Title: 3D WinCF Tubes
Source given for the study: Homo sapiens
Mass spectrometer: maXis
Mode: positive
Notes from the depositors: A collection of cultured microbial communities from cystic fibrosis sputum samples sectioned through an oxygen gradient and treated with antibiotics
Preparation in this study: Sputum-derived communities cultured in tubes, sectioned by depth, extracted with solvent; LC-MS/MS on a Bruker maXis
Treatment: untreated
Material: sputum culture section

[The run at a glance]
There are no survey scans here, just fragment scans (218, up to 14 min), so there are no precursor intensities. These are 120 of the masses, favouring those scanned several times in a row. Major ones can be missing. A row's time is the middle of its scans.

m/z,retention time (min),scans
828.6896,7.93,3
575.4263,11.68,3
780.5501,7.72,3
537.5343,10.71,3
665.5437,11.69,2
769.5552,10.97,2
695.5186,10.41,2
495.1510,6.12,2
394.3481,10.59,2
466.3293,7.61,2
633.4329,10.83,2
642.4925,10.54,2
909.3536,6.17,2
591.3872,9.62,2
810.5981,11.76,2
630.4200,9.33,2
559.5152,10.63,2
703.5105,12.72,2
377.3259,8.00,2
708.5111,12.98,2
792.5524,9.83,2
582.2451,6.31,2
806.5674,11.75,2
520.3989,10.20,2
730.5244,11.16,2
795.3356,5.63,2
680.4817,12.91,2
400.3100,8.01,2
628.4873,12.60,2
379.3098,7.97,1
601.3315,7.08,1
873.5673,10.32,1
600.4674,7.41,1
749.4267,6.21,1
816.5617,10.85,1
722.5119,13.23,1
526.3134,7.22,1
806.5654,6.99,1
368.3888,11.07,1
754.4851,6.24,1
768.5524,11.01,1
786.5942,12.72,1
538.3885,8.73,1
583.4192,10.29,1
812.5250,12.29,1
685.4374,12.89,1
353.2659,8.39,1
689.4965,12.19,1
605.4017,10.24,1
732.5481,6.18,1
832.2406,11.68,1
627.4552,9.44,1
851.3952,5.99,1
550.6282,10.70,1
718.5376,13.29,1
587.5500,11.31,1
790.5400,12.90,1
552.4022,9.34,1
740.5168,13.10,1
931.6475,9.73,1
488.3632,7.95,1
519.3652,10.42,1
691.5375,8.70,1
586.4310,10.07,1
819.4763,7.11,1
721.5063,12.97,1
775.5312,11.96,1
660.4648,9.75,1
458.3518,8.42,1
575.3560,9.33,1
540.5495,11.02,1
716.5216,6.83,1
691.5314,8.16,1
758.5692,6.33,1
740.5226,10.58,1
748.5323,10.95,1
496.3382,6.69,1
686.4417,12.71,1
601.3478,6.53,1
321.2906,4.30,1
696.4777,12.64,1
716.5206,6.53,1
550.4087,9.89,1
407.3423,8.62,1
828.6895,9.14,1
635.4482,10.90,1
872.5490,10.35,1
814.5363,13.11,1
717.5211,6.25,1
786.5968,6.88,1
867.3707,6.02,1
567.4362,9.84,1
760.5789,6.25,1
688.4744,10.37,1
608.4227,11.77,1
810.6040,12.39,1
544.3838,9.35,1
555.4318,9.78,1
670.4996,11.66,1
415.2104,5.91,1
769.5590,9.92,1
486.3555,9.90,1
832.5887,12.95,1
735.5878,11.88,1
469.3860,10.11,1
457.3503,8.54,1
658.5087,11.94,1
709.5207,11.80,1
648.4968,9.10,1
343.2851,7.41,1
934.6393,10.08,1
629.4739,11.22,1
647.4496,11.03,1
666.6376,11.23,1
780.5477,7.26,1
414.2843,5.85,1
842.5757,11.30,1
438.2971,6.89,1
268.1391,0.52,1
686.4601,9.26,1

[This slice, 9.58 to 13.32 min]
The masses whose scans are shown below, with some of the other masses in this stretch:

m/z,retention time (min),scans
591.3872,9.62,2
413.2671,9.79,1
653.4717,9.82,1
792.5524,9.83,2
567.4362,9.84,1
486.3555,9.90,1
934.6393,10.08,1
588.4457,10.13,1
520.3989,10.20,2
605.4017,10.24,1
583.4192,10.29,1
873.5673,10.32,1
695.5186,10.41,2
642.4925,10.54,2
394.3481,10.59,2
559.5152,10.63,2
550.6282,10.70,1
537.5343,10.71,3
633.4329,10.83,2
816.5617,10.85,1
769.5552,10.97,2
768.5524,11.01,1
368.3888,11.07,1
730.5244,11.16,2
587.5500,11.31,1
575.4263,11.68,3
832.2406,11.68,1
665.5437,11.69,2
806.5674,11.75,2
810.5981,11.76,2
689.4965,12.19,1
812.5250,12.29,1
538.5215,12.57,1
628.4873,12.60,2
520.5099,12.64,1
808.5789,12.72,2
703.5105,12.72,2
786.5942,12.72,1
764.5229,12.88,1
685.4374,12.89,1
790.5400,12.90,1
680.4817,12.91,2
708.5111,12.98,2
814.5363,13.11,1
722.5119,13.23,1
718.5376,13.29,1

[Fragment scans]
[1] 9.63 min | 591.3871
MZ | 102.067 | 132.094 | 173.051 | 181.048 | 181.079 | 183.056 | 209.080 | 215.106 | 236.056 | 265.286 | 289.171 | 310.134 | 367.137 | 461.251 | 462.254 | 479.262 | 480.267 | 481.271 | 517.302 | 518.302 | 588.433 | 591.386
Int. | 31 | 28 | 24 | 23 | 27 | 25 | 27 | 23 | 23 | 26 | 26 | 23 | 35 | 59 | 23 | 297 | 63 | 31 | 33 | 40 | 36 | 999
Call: Ion formula probably C34H55O8+. This scan alone may not settle the call. Estimated probability 0.83.
Assigned peaks:
181.048: C9H9O4+
209.080: C11H13O4+
215.106: C14H15O2+
265.286: C19H37+
367.137: C18H23O8+
461.251: C26H37O7+
479.262: C26H39O8+
591.386: C34H55O8+ (precursor)

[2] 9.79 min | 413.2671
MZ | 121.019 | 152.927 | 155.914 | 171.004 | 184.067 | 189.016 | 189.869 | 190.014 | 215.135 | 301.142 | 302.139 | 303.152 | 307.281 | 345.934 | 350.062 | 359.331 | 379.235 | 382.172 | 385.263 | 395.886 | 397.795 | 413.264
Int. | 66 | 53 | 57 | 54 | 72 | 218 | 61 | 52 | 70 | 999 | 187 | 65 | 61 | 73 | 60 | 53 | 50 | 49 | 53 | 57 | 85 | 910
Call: [M+Na]+ of C24H38O4; a weak lead is Dioctyl Phthalate, CCCCCCCCOC(=O)c1ccccc1C(=O)OCCCCCCCC or something close to it. Estimated probability 0.56. Class: Benzene and substituted derivatives.
Assigned peaks:
301.142: C16H22NaO4+
413.264: C24H38NaO4+ (precursor)

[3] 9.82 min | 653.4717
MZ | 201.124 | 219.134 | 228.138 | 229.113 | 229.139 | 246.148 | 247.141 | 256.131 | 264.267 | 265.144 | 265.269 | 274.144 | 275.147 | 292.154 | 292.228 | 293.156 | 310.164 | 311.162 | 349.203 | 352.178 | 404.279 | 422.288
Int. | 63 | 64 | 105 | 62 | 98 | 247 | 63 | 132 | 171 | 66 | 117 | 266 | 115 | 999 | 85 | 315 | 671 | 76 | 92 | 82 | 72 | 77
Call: Ion formula probably C36H65N2O8+. Estimated probability 0.55.
Assigned peaks:
201.124: C9H17N2O3+
219.134: C9H19N2O4+
228.138: C15H18NO+
246.148: C15H20NO2+
256.131: C16H18NO2+
264.267: C18H34N+
265.144: C15H21O4+
274.144: C16H20NO3+
292.154: C16H22NO4+
292.228: C18H30NO2+
310.164: C16H24NO5+
404.279: C24H38NO4+
422.288: C24H40NO5+

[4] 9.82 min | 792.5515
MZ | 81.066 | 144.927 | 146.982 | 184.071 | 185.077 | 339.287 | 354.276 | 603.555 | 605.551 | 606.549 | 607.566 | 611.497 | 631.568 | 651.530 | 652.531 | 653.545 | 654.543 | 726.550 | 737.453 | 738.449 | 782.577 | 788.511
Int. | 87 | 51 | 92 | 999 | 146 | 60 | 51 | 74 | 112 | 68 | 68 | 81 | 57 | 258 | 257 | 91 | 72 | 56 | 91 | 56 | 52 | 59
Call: Ion formula probably C45H79NO8P+. Estimated probability 0.74. Class: Glycerophospholipids.
Assigned peaks:
339.287: C21H39O3+
605.551: C39H73O4+
607.566: C39H75O4+
631.568: C41H75O4+

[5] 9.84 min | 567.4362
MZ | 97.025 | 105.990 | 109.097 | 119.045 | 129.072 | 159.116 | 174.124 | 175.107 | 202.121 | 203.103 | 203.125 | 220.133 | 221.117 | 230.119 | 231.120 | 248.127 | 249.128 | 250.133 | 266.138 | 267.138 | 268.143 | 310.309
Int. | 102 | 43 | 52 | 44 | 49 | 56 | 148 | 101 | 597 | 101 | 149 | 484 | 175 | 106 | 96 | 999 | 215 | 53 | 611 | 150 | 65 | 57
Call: Ion formula probably C32H59N2O6+. Estimated probability 0.66.
Assigned peaks:
119.045: C3H7N2O3+
159.116: C12H15+
175.107: C7H15N2O3+
202.121: C13H16NO+
203.103: C8H15N2O4+
220.133: C13H18NO2+
221.117: C13H17O3+
230.119: C14H16NO2+
248.127: C14H18NO3+
266.138: C14H20NO4+
267.138: C18H19O2+
310.309: C20H40NO+

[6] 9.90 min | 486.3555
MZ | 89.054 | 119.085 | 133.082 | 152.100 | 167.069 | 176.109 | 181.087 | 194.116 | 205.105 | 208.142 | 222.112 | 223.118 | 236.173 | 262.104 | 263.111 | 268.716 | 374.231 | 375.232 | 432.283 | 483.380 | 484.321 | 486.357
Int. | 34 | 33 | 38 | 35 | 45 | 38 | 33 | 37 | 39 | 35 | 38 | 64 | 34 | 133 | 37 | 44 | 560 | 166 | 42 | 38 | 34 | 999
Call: C28H49NNaO4+; most likely C28H49NO4 as [M+Na]+. No structure assigned. Estimated probability 0.78. Class: Fatty Acyls. Another ion of the same compound would help confirm this.
Assigned peaks:
119.085: C9H11+
167.069: C9H11O3+
222.112: C12H16NO3+
262.104: C12H17NNaO4+
374.231: C20H33NNaO4+
486.357: C28H49NNaO4+ (precursor)

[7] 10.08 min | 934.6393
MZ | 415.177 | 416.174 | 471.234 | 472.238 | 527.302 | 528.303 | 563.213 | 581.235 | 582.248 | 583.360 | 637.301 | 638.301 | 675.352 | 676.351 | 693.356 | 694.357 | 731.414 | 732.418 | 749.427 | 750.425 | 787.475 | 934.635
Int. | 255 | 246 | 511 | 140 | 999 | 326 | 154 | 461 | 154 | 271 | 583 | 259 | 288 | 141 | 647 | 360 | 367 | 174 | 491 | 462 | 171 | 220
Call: Ion formula probably C56H88NO10+. Estimated probability 0.48.
Assigned peaks:
581.235: C32H37O10+
583.360: C35H51O7+
637.301: C36H45O10+
693.356: C40H53O10+
694.357: C39H52NO10+
749.427: C44H61O10+
750.425: C43H60NO10+
934.635: C56H88NO10+ (precursor)

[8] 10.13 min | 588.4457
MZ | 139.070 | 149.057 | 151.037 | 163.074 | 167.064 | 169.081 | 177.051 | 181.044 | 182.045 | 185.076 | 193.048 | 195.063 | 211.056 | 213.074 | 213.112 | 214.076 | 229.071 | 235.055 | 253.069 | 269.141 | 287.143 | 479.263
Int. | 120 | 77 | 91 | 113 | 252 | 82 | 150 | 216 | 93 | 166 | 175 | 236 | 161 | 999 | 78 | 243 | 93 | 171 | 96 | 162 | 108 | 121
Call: Ion formula probably C32H62NO8+. Another ion of the same compound would help confirm this.

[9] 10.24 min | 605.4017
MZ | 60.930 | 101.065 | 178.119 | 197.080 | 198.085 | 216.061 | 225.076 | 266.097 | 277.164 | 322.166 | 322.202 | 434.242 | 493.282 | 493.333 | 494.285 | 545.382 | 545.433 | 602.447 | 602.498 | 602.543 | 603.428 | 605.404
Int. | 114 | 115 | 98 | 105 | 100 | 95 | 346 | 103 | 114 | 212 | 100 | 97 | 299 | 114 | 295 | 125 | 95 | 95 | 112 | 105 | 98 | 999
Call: Ion formula probably C33H58NaO8+. This scan alone may not settle the call.

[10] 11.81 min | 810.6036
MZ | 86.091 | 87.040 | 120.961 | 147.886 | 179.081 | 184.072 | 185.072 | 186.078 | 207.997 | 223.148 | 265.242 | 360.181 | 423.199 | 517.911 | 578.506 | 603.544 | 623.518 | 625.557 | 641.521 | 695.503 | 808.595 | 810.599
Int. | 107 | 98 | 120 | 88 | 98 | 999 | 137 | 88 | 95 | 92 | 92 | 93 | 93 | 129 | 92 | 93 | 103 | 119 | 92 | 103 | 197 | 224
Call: Level 3: PC 38:4 | C46H84NO8P | [M+H]+.
Assigned peaks:
179.081: C7H16O3P+
223.148: C17H19+
360.181: C20H26NO5+
625.557: C42H73O3+
641.521: C38H74O5P+
695.503: C40H72O7P+

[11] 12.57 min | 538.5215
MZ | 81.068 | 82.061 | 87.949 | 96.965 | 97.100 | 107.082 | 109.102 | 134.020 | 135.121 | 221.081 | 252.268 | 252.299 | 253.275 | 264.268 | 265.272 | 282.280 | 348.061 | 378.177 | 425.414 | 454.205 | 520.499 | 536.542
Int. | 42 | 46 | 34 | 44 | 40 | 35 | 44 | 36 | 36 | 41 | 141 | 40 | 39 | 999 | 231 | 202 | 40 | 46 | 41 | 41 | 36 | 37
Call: Lipid: Cer 18:1;O2/16:0 (C34H67NO3, [M+H]+).
Assigned peaks:
97.100: C7H13+
109.102: C8H13+
252.268: C17H34N+
264.268: C18H34N+
282.280: C18H36NO+
425.414: C31H53+

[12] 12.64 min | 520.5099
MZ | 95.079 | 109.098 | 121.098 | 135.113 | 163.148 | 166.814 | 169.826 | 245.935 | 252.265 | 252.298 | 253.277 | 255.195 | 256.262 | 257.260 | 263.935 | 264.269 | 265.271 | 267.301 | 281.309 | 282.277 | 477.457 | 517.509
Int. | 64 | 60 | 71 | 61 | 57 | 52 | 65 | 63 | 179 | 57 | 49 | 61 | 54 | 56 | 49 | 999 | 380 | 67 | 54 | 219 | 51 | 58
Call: Elutes with scan 11, and together they fit one molecule, C34H67NO3, as [M+H]+ there and [M+H-H2O]+ here. Cer 18:1;O2/16:0, C34H67NO3, [M+H-H2O]+; ceramide by its class-specific fragments. Double-bond positions are not determined.
Assigned peaks:
163.148: C12H19+
256.262: C16H34NO+
264.269: C18H34N+
282.277: C18H36NO+

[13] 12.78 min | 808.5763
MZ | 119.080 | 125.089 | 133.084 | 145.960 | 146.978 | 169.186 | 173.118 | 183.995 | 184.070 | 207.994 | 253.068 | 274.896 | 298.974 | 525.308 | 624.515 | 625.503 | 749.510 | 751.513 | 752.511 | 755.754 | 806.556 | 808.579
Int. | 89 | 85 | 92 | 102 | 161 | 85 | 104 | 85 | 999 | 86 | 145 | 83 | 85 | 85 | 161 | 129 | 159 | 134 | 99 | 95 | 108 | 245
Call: Ion formula probably C44H84NNaO8P+. This scan alone may not settle the call. Estimated probability 0.66.
Assigned peaks:
145.960: CH2NNaO4P+
749.510: C41H75NaO8P+ (loss of C3H9N)
752.511: C40H76NNaO8P+ (loss of C4H8)
808.579: C44H84NNaO8P+ (precursor)

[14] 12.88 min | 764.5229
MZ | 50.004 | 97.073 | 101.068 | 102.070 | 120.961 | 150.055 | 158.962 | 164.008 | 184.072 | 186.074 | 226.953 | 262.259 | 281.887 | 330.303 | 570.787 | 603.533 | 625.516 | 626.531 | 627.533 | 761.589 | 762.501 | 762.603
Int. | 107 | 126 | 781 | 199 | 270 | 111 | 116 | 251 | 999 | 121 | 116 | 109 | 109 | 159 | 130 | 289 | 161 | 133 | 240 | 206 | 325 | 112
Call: Ion formula probably C43H75NO8P+.

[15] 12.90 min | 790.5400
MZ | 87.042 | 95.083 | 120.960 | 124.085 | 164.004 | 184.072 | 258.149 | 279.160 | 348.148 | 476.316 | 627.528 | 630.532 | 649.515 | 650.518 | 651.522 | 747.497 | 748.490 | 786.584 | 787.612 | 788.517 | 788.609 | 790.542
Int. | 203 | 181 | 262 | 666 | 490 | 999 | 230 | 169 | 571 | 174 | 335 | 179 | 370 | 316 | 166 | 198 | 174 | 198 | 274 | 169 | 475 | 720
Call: Ion formula probably C45H77NO8P+. This scan alone may not settle the call. Estimated probability 0.72.
Assigned peaks:
258.149: C16H20NO2+
279.160: C16H23O4+
476.316: C24H47NO6P+
747.497: C43H72O8P+ (loss of C2H5N)
748.490: C42H71NO8P+ (loss of C3H6)
790.542: C45H77NO8P+ (precursor)

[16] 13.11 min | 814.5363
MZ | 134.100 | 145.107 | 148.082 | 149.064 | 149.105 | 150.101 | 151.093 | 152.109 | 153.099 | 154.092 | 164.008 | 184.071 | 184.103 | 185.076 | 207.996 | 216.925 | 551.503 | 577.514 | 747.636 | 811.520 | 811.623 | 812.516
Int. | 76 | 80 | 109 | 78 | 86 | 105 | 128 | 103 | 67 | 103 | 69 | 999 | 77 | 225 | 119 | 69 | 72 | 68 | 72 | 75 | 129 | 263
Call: Ion formula probably C40H82NO11P2+.

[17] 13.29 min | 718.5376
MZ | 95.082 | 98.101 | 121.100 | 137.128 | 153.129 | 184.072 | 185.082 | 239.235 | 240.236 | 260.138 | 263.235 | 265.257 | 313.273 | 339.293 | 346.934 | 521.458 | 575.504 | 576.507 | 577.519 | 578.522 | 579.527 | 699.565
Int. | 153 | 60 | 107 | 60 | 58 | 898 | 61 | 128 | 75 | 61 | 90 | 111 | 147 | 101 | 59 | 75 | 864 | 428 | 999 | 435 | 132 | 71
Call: Ion formula C39H77NO8P+; adduct and structure open. Estimated probability 0.99. Class: Glycerophospholipids.
Assigned peaks:
121.100: C9H13+
239.235: C16H31O+
263.235: C18H31O+
313.273: C19H37O3+
575.504: C37H67O4+
577.519: C37H69O4+

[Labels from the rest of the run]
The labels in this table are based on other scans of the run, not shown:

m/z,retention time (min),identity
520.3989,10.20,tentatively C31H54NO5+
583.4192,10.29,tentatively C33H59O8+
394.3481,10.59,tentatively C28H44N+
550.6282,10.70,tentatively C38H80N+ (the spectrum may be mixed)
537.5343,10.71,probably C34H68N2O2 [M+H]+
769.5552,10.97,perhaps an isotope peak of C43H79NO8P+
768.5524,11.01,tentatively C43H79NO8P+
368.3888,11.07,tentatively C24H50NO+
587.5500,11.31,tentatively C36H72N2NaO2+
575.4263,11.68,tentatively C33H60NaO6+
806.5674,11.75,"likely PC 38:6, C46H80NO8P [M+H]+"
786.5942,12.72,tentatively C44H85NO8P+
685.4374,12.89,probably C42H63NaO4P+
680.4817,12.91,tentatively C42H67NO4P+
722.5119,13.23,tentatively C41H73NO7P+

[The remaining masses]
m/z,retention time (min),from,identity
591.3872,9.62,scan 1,tentatively C34H55O8+
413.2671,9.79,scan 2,"tentatively Dioctyl Phthalate or an isomer, C24H38O4 [M+Na]+, usually a lab contaminant"
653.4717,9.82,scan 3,tentatively C36H65N2O8+
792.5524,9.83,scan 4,tentatively C45H79NO8P+
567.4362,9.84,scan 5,tentatively C32H59N2O6+
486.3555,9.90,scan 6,probably C28H49NO4 [M+Na]+
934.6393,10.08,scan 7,tentatively C56H88NO10+
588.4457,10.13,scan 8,tentatively C32H62NO8+
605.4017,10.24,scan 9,tentatively C33H58NaO8+
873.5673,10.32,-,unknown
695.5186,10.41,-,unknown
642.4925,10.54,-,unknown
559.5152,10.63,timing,probably [M+Na]+ of the molecule that gives 537.5343 (C34H68N2O2)
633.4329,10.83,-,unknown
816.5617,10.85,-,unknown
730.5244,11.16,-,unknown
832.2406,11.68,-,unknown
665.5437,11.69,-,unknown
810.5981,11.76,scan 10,"PC 38:4, C46H84NO8P [M+H]+"
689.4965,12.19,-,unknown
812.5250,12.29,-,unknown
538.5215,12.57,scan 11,"Cer 18:1;O2/16:0, C34H67NO3 [M+H]+"
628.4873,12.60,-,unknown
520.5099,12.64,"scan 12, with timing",probably [M+H-H2O]+ of the molecule that gives 538.5215 (Cer 18:1;O2/16:0)
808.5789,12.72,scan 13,tentatively C44H84NNaO8P+
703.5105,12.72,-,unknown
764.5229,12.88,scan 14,tentatively C43H75NO8P+
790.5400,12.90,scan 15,tentatively C45H77NO8P+
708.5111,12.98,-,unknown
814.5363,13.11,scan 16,tentatively C40H82NO11P2+
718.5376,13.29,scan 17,C39H77NO8P+

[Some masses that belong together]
- At 10.71 min, 2 masses probably come from one molecule, C34H68N2O2: 537.5343 [M+H]+ and 559.5152 [M+Na]+.
- At 12.57 min, 2 masses probably come from one molecule, Cer 18:1;O2/16:0 (C34H67NO3): 538.5215 [M+H]+ and 520.5099 [M+H-H2O]+.